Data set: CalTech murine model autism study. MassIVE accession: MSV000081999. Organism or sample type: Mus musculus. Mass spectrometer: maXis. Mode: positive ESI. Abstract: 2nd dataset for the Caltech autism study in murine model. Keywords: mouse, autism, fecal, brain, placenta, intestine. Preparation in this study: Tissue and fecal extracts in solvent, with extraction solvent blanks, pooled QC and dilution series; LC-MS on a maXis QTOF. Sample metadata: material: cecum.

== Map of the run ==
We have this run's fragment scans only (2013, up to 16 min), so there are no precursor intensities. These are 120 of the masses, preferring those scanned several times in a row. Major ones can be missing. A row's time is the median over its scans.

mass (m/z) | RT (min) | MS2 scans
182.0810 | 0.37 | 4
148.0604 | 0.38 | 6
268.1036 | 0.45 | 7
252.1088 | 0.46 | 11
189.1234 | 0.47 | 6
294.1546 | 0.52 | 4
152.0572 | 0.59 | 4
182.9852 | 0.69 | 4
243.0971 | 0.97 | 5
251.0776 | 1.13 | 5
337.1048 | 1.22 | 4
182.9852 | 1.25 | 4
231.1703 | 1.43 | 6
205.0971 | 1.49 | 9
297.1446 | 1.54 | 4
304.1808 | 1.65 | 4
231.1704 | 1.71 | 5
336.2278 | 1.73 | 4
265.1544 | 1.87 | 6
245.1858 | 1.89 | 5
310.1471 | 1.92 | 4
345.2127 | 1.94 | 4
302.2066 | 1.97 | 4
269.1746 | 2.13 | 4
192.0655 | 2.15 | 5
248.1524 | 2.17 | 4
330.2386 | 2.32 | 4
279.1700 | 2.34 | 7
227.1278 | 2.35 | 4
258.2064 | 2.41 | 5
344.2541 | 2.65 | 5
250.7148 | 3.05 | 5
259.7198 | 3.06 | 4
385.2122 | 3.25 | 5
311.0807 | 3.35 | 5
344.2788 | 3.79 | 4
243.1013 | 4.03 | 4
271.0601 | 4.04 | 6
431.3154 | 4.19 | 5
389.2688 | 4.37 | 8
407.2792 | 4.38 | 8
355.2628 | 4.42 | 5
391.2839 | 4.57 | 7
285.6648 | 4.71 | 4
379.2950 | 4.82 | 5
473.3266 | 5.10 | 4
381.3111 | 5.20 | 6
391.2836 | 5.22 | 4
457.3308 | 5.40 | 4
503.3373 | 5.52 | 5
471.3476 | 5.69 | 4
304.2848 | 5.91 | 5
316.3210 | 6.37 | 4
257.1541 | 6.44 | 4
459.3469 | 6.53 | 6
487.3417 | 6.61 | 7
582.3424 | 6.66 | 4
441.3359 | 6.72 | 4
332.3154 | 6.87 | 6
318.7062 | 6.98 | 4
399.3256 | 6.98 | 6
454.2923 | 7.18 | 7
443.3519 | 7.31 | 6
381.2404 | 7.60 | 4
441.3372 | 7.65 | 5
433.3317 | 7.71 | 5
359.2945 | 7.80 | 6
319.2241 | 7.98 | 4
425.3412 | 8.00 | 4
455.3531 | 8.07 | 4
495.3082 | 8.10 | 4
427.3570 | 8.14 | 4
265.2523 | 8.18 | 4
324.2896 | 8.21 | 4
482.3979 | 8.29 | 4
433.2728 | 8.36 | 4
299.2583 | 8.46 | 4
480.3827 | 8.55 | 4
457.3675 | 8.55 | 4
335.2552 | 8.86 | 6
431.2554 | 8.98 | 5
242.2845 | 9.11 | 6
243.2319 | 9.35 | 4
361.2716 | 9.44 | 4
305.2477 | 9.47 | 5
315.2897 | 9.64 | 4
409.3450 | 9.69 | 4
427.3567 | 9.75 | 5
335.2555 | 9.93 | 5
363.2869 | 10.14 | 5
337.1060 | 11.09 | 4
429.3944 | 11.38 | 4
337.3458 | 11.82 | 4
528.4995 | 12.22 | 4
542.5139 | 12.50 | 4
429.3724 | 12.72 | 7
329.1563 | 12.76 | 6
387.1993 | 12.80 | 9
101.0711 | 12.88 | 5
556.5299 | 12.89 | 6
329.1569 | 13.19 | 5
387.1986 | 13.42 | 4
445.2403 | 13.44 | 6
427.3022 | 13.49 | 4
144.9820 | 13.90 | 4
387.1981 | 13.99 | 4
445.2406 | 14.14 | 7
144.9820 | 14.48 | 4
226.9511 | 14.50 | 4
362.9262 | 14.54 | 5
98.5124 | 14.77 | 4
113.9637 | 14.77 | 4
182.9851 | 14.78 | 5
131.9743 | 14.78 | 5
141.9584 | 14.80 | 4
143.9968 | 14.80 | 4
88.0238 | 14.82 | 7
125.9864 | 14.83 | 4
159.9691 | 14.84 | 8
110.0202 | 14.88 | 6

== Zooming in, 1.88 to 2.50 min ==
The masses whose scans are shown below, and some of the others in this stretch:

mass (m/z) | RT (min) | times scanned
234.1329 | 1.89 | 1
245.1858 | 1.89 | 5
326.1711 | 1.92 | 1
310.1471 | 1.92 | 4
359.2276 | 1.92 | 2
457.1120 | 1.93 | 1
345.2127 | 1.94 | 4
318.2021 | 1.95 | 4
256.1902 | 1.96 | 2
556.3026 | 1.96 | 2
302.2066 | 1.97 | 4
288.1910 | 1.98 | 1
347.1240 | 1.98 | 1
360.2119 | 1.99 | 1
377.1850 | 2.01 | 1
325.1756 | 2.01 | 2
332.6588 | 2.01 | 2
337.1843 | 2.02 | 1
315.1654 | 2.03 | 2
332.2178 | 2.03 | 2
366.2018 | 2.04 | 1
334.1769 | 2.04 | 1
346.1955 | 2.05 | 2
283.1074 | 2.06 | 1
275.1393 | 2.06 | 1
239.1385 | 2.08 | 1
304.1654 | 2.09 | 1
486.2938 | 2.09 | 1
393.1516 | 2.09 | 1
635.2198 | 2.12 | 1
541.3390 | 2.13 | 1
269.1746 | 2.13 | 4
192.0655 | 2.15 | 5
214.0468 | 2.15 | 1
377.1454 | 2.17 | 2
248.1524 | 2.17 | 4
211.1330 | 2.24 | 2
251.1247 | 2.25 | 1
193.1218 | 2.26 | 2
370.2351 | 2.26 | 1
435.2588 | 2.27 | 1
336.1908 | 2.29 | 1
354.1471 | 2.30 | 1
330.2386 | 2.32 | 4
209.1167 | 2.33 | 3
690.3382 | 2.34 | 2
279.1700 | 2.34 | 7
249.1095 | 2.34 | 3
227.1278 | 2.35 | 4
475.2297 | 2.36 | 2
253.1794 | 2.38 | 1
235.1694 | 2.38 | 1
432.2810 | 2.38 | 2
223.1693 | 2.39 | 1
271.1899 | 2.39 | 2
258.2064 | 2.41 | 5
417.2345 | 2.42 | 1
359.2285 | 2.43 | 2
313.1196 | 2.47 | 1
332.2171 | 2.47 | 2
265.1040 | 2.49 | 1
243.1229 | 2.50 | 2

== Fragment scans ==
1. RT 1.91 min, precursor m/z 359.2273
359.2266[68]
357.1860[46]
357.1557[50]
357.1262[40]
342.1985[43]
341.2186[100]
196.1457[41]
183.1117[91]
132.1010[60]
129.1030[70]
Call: Best ion formula, uncertain: C16H31N4O5+.
Peak assignments: 359.2266 = C16H31N4O5+ precursor | 341.2186 = C16H29N4O4+ (loss of H2O) | 183.1117 = C9H15N2O2+ (loss of C7H16N2O3) | 132.1010 = C6H14NO2+ | 129.1030 = C6H13N2O+

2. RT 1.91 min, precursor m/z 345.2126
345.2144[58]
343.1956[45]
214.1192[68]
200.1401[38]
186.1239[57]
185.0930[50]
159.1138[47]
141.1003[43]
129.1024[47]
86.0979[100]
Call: Ion C15H29N4O5+, likely [M+H]+ of C15H28N4O5; structure open. A better scan would help confirm this.
Peak assignments: 345.2144 = C15H29N4O5+ precursor | 214.1192 = C9H16N3O3+ (loss of C6H13NO2) | 186.1239 = C8H16N3O2+ (loss of C7H13NO3) | 185.0930 = C8H13N2O3+ (loss of C7H16N2O2) | 129.1024 = C6H13N2O+

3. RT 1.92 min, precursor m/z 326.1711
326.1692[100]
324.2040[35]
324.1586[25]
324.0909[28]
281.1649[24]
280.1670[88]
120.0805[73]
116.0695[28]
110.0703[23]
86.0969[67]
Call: Best ion formula, uncertain: C15H24N3O5+. A better scan would help confirm this.
Peak assignments: 326.1692 = C15H24N3O5+ precursor | 280.1670 = C14H22N3O3+ (loss of CH2O2) | 120.0805 = C8H10N+ | 116.0695 = C5H10NO2+ | 110.0703 = C5H8N3+ | 86.0969 = C5H12N+

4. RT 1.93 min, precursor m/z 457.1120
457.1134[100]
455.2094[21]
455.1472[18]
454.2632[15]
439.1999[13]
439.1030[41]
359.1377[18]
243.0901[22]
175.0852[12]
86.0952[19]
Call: [M+H]+ of C17H21N4O9P; best candidate, uncertain: flavin mononucleotide, Cc1cc2nc3c(O)nc(=O)nc-3n(CC(O)C(O)C(O)COP(=O)(O)O)c2cc1C. Likely class: Pteridines and derivatives.
Candidates for C17H21N4O9P [M+H]+, with the chance of each: flavin mononucleotide, Cc1cc2nc3c(O)nc(=O)nc-3n(CC(O)C(O)C(O)COP(=O)(O)O)c2cc1C, p=57% | Cc1ccc2c(nc3c(=O)[nH]c(=O)nc-3n2CC(O)C(O)C(O)COP(=O)(O)O)c1C, p=9% | Cc1cc2nc3c(=O)[nH]c(=O)nc-3n(CC(O)C(OP(=O)(O)O)C(O)CO)c2cc1C, p=8% | Cc1cc2nc3c(=O)[nH]c(=O)nc-3n(CC(O)C(O)C(CO)OP(=O)(O)O)c2cc1C, p=7% | Cc1cc2nc3c(=O)[nH]c(=O)nc-3n(CC(OP(=O)(O)O)C(O)C(O)CO)c2cc1C, p=4% | not listed, p=15%
Peak assignments: 457.1134 = C17H22N4O9P+ precursor | 439.1030 = C17H20N4O8P+ (loss of H2O) | 175.0852 = C10H11N2O+ | 86.0952 = C5H12N+

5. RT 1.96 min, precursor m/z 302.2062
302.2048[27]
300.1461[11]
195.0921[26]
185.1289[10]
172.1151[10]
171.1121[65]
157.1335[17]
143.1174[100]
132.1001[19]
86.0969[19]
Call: Ion C14H28N3O4+, likely [M+H]+ of C14H27N3O4; structure open. A better scan would help confirm this.
Candidates for C14H27N3O4 [M+H]+, with the chance of each: Ala-Leu-Val, CC(C)CC(NC(=O)C(C)N)C(=O)NC(C(=O)O)C(C)C, p=16% | Ala-Ile-Val, CCC(C)C(NC(=O)C(C)N)C(=O)NC(C(=O)O)C(C)C, p=8% | Ala-Val-Leu, CC(C)CC(NC(=O)C(NC(=O)C(C)N)C(C)C)C(=O)O, p=3% | not listed, p=73%
Peak assignments: 302.2048 = C14H28N3O4+ precursor | 185.1289 = C9H17N2O2+ (loss of C5H11NO2) | 171.1121 = C8H15N2O2+ (loss of C6H13NO2) | 157.1335 = C8H17N2O+ (loss of C6H11NO3) | 143.1174 = C7H15N2O+ (loss of C7H13NO3) | 86.0969 = C5H12N+

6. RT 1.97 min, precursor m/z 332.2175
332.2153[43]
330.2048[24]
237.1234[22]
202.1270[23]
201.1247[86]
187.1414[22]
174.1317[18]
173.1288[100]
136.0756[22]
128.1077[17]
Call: Best ion formula, uncertain: C15H30N3O5+.
Candidates for C15H29N3O5 [M+H]+, with the chance of each: Ser-Leu-Leu, CC(C)CC(NC(=O)C(CC(C)C)NC(=O)C(N)CO)C(=O)O, p=19% | Ser-Ile-Ile, CCC(C)C(NC(=O)C(NC(=O)C(N)CO)C(C)CC)C(=O)O, p=10% | Thr-Val-Leu, CC(C)CC(NC(=O)C(NC(=O)C(N)C(C)O)C(C)C)C(=O)O, p=7% | Ser-Ile-Leu, CCC(C)C(NC(=O)C(N)CO)C(=O)NC(CC(C)C)C(=O)O, p=6% | Ser-Leu-Ile, CCC(C)C(NC(=O)C(CC(C)C)NC(=O)C(N)CO)C(=O)O, p=5% | not listed, p=53%
Peak assignments: 332.2153 = C15H30N3O5+ precursor | 237.1234 = C12H17N2O3+ | 173.1288 = C8H17N2O2+ (loss of C7H13NO3) | 136.0756 = C8H10NO+ | 128.1077 = C7H14NO+

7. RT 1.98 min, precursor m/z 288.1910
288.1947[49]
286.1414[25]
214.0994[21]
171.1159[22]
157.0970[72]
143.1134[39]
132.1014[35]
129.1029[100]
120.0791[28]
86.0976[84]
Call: Ion C13H26N3O4+, likely [M+H]+ of C13H25N3O4; structure open.

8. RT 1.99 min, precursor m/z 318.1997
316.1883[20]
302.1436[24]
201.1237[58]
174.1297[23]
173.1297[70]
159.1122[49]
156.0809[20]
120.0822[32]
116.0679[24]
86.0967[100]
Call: Fragments with one fitting formula: 156.0809 C11H10N+, 86.0967 C5H12N+.

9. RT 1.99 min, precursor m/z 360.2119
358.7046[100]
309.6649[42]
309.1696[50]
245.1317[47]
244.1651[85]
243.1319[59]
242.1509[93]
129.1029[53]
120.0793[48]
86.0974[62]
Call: Best ion formula, uncertain: C16H30N3O6+. A better scan would help confirm this.
Candidates for C16H29N3O6 [M+H]+, with the chance of each: Leu-Glu-Val, CC(C)CC(N)C(=O)NC(CCC(=O)O)C(=O)NC(C(=O)O)C(C)C, p=10% | Ile-Glu-Val, CCC(C)C(N)C(=O)NC(CCC(=O)O)C(=O)NC(C(=O)O)C(C)C, p=10% | Val-Glu-Ile, CCC(C)C(NC(=O)C(CCC(=O)O)NC(=O)C(N)C(C)C)C(=O)O, p=6% | Val-Glu-Leu, CC(C)CC(NC(=O)C(CCC(=O)O)NC(=O)C(N)C(C)C)C(=O)O, p=5% | not listed, p=69%
Peak assignments: 244.1651 = C11H22N3O3+ (loss of C5H8O3) | 243.1319 = C11H19N2O4+ (loss of C5H11NO2) | 129.1029 = C6H13N2O+ | 120.0793 = C8H10N+ | 86.0974 = C5H12N+

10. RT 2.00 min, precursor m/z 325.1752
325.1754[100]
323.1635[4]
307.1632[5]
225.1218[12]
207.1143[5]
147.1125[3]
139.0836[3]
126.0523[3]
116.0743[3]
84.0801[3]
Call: Mass differences fit H2O to 307.1632. Fragments with one fitting formula: 84.0801 C5H10N+.

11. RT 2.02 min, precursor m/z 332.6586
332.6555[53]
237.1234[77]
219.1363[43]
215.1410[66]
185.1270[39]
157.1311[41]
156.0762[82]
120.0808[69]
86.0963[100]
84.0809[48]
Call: Fragments with one fitting formula: 120.0808 C8H10N+, 86.0963 C5H12N+, 84.0809 C5H10N+.

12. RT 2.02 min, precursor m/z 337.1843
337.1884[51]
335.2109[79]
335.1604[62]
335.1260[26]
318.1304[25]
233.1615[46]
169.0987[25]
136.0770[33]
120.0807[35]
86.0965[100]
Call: Fragments with one fitting formula: 120.0807 C8H10N+, 86.0965 C5H12N+.

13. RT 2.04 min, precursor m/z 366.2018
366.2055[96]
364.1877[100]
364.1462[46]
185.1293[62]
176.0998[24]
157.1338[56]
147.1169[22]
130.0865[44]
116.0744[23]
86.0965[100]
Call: Candidate ion formulas, none certain: C18H28N3O5+, score 0.12. Fragments with one fitting formula: 147.1169 C11H15+, 86.0965 C5H12N+.

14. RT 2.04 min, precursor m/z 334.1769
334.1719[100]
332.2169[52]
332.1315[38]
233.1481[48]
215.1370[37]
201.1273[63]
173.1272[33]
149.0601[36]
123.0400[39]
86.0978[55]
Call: Unassigned.

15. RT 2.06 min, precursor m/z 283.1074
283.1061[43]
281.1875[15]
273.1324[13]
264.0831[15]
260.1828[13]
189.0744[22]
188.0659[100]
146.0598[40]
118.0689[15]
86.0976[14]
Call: Ion C16H15N2O3+, likely [M+H]+ of C16H14N2O3; structure open. Much of the strong signal is not assigned to this ion.

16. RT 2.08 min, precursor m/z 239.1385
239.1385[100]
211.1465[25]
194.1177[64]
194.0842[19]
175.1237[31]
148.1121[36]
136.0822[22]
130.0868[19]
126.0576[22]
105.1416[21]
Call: Best ion formula, uncertain: C12H19N2O3+.

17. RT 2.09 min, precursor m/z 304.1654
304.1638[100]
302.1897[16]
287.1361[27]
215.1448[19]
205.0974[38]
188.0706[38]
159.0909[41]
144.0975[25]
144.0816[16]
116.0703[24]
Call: Ion C16H22N3O3+, likely [M+H]+ of C16H21N3O3; structure open.

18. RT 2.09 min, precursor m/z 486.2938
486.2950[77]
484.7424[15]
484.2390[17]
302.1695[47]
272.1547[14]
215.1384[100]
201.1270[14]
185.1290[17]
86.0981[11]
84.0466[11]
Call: Ion C22H40N5O7+, likely [M+H]+ of C22H39N5O7; structure open. A better scan would help confirm this.
Peak assignments: 486.2950 = C22H40N5O7+ precursor | 302.1695 = C13H24N3O5+ (loss of C9H16N2O2) | 272.1547 = C7H22N5O6+ | 215.1384 = C10H19N2O3+ | 201.1270 = C14H17O+ | 185.1290 = C9H17N2O2+

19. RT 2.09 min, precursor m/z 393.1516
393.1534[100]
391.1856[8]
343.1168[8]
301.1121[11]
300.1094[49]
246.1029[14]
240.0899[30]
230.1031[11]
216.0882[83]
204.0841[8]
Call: [M+H]+ of C16H20N6O6; best candidate, uncertain: COC(=O)NC(C(=O)OC)C(O)Cc1c(C)nc2n(C)c3nc[nH]c3c(=O)n12.
Candidates for C16H20N6O6 [M+H]+, with the chance of each: COC(=O)NC(C(=O)OC)C(O)Cc1c(C)nc2n(C)c3nc[nH]c3c(=O)n12, p=62% | COC(=O)NC(CC(O)c1c(C)nc2n(C)c3nc[nH]c3c(=O)n12)C(=O)OC (in silico), p=3% | not listed, p=35%
Peak assignments: 393.1534 = C16H21N6O6+ precursor | 343.1168 = C15H15N6O4+ | 300.1094 = C14H14N5O3+ (loss of C2H7NO3) | 216.0882 = C10H10N5O+ (loss of C6H11NO5)

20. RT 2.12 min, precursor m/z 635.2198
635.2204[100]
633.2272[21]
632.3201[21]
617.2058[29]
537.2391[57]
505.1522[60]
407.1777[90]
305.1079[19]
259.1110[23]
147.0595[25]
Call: Mass differences fit H2O to 617.2058, H3PO4 to 537.2391.

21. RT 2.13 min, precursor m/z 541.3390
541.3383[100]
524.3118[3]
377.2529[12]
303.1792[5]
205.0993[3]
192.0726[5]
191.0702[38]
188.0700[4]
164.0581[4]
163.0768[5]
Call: Ion C30H45N4O5+, likely [M+H]+ of C30H44N4O5; structure open. A better scan would help confirm this.
Peak assignments: 541.3383 = C30H45N4O5+ precursor | 524.3118 = C30H42N3O5+ (loss of NH3) | 377.2529 = C20H33N4O3+ (loss of C10H12O2) | 303.1792 = C16H23N4O2+ | 205.0993 = C16H13+ | 191.0702 = C11H11O3+ | 188.0700 = C11H10NO2+

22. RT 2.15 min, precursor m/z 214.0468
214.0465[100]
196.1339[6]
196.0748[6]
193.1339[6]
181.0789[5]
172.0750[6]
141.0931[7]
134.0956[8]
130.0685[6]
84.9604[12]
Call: Best ion formula, uncertain: C10H9NNaO3+. Another ion of the same compound would help confirm this.

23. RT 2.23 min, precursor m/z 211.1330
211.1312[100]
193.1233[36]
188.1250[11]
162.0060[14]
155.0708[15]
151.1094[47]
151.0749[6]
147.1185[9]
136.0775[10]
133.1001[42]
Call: Ion C12H19O3+, likely [M+H]+ of C12H18O3; structure open.

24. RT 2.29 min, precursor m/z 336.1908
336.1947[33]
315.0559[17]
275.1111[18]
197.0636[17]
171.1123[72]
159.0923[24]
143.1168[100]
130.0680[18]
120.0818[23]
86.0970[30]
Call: Best ion formula, uncertain: C17H26N3O4+.
Candidates for C17H25N3O4 [M+H]+, with the chance of each: Gly-Leu-Phe, CC(C)CC(NC(=O)CN)C(=O)NC(Cc1ccccc1)C(=O)O, p=29% | Gly-Ile-Phe, CCC(C)C(NC(=O)CN)C(=O)NC(Cc1ccccc1)C(=O)O, p=5% | Leu-Gly-Phe, CC(C)CC(N)C(=O)NCC(=O)NC(Cc1ccccc1)C(=O)O, p=3% | not listed, p=63%
Peak assignments: 336.1947 = C17H26N3O4+ precursor | 171.1123 = C8H15N2O2+ (loss of C9H11NO2) | 159.0923 = C10H11N2+ (loss of C7H15NO4) | 143.1168 = C7H15N2O+ (loss of C10H11NO3) | 120.0818 = C8H10N+ | 86.0970 = C5H12N+

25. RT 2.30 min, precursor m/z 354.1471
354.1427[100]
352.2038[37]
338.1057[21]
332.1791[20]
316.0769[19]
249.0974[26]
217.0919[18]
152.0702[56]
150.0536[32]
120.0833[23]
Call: Not annotated.

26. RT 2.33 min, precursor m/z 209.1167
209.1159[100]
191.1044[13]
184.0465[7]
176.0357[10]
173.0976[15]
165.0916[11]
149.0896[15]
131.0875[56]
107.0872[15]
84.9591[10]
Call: Ion formula C12H17O3+; adduct and structure open.

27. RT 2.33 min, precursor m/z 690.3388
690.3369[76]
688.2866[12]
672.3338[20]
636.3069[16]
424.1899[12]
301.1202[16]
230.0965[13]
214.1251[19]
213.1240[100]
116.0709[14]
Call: Mass differences fit 3 H2O to 636.3069. Fragments with one fitting formula: 116.0709 C5H10NO2+.

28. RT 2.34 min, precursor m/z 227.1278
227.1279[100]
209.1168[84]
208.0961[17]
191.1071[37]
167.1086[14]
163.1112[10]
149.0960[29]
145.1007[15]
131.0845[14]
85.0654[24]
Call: [M+H]+ of C12H18O4; a weak lead is 12-hydroxyjasmonic acid, O=C(O)CC1CCC(=O)C1CC=CCCO or something close to it.
Candidates for C12H18O4 [M+H]+, with the chance of each: 12-hydroxyjasmonic acid, O=C(O)CC1CCC(=O)C1CC=CCCO, p=45% | 4'-hydroxyjasmonic acid, CC(O)C=CCC1C(=O)CCC1CC(=O)O, p=3% | not listed, p=52%
Peak assignments: 227.1279 = C12H19O4+ precursor | 209.1168 = C12H17O3+ (loss of H2O) | 191.1071 = C12H15O2+ (loss of 2 H2O) | 163.1112 = C11H15O+ (loss of CH2O2 + H2O) | 149.0960 = C10H13O+ (loss of C2H6O3) | 145.1007 = C11H13+ | 131.0845 = C10H11+ | 85.0654 = C5H9O+ (loss of C7H10O3)

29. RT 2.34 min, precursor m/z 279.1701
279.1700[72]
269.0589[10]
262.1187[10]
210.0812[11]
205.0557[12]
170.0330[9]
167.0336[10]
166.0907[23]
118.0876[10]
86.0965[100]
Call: Ion C15H23N2O3+, likely [M+H]+ of C15H22N2O3; structure open. Likely class: Carboxylic acids and derivatives.
Peak assignments: 279.1700 = C15H23N2O3+ precursor | 86.0965 = C5H12N+ (loss of C10H11NO3)

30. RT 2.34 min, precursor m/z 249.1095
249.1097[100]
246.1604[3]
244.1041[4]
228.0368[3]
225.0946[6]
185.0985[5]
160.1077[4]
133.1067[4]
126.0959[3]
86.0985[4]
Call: Elutes with scan 28, and together they fit one molecule, C12H18O4, as [M+H]+ there and [M+Na]+ here. That would make the ion C12H18NaO4+.

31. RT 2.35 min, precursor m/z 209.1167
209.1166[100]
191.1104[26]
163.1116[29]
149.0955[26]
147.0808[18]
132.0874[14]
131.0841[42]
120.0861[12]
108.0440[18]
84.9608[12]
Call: Ion C12H17O3+, likely [M+H]+ of C12H16O3; structure open.

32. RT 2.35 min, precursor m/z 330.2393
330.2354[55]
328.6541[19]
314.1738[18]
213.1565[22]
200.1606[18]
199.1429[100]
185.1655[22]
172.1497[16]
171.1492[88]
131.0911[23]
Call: Ion formula C16H32N3O4+; adduct and structure open. A better scan would help confirm this.

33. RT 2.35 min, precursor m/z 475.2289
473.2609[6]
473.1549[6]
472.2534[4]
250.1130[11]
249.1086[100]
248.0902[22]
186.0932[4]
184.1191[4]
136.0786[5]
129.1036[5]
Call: Appears at about the same time as scan 28, and together they fit one molecule, C12H18O4, as [M+H]+ there and [2M+Na]+ here. So this ion is probably C24H36NaO8+.
Peak assignments: 249.1086 = C12H18NaO4+

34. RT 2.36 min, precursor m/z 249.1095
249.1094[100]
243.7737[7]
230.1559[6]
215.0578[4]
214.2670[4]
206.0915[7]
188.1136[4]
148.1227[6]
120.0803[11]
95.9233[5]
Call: Elutes with scan 28, and the two masses fit one molecule, C12H18O4, as [M+H]+ there and [M+Na]+ here. From this scan alone: Fragments with one fitting formula: 120.0803 C8H10N+.

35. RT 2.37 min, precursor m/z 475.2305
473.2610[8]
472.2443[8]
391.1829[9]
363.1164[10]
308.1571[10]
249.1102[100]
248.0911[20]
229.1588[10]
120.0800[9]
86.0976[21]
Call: Elutes with scan 28, and together they fit one molecule, C12H18O4, as [M+H]+ there and [2M+Na]+ here. Without that clue: Unknown.

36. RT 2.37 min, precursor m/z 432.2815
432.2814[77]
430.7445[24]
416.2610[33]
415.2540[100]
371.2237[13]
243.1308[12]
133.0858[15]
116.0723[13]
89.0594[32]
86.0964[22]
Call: Best ion formula, uncertain: C18H42NO10+. A better scan would help confirm this.
Peak assignments: 432.2814 = C18H42NO10+ precursor | 415.2540 = C18H39O10+ (loss of NH3) | 133.0858 = C6H13O3+ | 89.0594 = C4H9O2+

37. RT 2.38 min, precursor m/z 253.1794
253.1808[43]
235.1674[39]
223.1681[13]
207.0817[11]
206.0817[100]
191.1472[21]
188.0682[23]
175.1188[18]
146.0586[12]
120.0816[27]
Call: Mass differences fit H2O to 235.1674, CH2O to 223.1681.

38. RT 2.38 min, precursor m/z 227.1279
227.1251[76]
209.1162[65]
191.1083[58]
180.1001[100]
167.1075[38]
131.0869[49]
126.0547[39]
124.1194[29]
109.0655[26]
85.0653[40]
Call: Best ion formula, uncertain: C12H19O4+.

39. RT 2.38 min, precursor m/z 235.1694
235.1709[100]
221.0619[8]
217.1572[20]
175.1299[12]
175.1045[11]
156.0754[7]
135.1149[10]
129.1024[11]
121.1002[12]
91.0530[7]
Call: Mass differences fit H2O to 217.1572.

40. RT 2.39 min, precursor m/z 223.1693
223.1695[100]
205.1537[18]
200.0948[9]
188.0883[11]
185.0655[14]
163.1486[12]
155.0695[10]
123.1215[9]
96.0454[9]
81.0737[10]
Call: Mass differences fit C2H4O2 to 163.1486. Fragments with one fitting formula: 163.1486 C12H19+.

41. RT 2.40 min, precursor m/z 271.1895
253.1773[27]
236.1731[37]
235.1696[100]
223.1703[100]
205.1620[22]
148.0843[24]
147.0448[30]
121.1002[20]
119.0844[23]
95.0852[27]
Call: Ion C15H27O4+, likely [M+H]+ of C15H26O4; structure open.
Peak assignments: 253.1773 = C15H25O3+ (loss of H2O) | 235.1696 = C15H23O2+ (loss of 2 H2O) | 223.1703 = C14H23O2+ (loss of CH4O2) | 121.1002 = C9H13+ (loss of C6H14O4) | 119.0844 = C9H11+ | 95.0852 = C7H11+ (loss of C8H16O4)

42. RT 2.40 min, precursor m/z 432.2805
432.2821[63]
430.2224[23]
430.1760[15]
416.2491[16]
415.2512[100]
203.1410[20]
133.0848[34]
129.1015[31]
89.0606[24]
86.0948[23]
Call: Best ion formula, uncertain: C18H42NO10+. A better scan would help confirm this.

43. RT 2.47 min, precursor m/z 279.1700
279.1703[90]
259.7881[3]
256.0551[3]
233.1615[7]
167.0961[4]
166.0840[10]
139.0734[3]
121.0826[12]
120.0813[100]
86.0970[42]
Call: [M+H]+ of C15H22N2O3; a weak lead is H-Ile-Phe, CCC(C)C(N)C(=O)NC(Cc1ccccc1)C(=O)O or something close to it. Likely class: Carboxylic acids and derivatives. A better scan would help confirm this.
Candidates for C15H22N2O3 [M+H]+, with the chance of each: H-Ile-Phe, CCC(C)C(N)C(=O)NC(Cc1ccccc1)C(=O)O, p=26% | H-Leu-Phe-OH, CC(C)CC(N)C(=O)NC(Cc1ccccc1)C(=O)O, p=16% | not listed, p=58%
Peak assignments: 279.1703 = C15H23N2O3+ precursor | 120.0813 = C8H10N+ (loss of C7H13NO3) | 86.0970 = C5H12N+ (loss of C10H11NO3)

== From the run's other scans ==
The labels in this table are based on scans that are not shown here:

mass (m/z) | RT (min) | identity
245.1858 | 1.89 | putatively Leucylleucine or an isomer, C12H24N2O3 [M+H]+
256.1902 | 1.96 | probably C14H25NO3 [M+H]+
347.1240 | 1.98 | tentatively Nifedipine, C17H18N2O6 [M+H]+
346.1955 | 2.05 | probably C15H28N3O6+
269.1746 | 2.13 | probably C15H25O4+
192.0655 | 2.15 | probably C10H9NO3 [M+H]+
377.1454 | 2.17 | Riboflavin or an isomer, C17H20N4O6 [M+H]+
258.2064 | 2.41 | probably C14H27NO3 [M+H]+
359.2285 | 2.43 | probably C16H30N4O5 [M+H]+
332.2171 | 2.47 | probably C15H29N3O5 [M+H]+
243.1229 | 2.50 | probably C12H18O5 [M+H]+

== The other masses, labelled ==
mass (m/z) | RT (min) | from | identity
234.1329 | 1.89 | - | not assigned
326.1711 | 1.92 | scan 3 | tentatively C15H24N3O5+
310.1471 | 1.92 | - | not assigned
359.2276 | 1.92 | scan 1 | tentatively C16H31N4O5+
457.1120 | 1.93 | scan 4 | tentatively flavin mononucleotide, C17H21N4O9P [M+H]+
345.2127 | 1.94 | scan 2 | probably C15H28N4O5 [M+H]+
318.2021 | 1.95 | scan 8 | not assigned
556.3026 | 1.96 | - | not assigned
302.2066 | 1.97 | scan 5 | probably C14H27N3O4 [M+H]+
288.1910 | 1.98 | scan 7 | probably C13H25N3O4 [M+H]+
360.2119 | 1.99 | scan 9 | tentatively C16H30N3O6+
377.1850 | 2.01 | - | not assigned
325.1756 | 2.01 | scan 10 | not assigned
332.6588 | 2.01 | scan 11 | not assigned
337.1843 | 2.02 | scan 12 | not assigned
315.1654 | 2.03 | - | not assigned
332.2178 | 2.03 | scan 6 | tentatively C15H30N3O5+
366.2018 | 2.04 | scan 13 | not assigned
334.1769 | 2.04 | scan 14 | not assigned
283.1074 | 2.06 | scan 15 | probably C16H14N2O3 [M+H]+ (the spectrum may be mixed)
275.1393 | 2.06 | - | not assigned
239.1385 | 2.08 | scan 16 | tentatively C12H19N2O3+
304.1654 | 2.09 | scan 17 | probably C16H21N3O3 [M+H]+
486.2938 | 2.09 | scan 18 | probably C22H39N5O7 [M+H]+
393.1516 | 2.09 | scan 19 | tentatively COC(=O)NC(C(=O)OC)C(O)Cc1c(C)nc2n(C)c3nc[nH]c3c(=O)n12, C16H20N6O6 [M+H]+
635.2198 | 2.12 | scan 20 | not assigned
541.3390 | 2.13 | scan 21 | probably C30H44N4O5 [M+H]+
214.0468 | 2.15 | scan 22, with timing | probably [M+Na]+ of the molecule that gives 192.0655 (C10H9NO3)
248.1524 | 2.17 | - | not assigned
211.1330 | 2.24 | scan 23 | probably C12H18O3 [M+H]+
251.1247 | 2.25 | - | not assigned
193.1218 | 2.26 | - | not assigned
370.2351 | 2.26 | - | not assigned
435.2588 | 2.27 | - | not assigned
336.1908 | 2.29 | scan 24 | tentatively C17H26N3O4+
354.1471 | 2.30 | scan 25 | not assigned
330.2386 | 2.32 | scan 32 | probably C16H32N3O4+
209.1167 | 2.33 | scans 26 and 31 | probably C12H16O3 [M+H]+
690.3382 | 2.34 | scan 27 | not assigned
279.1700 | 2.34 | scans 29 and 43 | tentatively H-Ile-Phe or an isomer, C15H22N2O3 [M+H]+
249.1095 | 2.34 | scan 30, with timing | probably [M+Na]+ of the molecule that gives 227.1278 (tentatively 12-hydroxyjasmonic acid or an isomer)
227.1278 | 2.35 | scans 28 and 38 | tentatively 12-hydroxyjasmonic acid or an isomer, C12H18O4 [M+H]+
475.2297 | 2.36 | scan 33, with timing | probably [2M+Na]+ of the molecule that gives 227.1278 (tentatively 12-hydroxyjasmonic acid or an isomer)
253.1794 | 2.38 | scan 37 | not assigned
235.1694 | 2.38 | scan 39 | not assigned
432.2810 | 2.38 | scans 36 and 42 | tentatively C18H42NO10+
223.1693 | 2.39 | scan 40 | not assigned
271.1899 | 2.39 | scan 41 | probably C15H26O4 [M+H]+
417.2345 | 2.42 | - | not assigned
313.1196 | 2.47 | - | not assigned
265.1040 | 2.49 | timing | probably [M+Na]+ of the molecule that gives 243.1229 (C12H18O5)

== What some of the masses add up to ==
- At 2.15 min, 2 masses probably come from one molecule, C10H9NO3: 192.0655 [M+H]+ and 214.0468 [M+Na]+.
- At 2.35 min, 3 masses probably come from one molecule, tentatively 12-hydroxyjasmonic acid or an isomer (C12H18O4): 227.1278 [M+H]+, 249.1095 [M+Na]+ and 475.2297 [2M+Na]+.
- At 2.50 min, 2 masses probably come from one molecule, C12H18O5: 243.1229 [M+H]+ and 265.1040 [M+Na]+.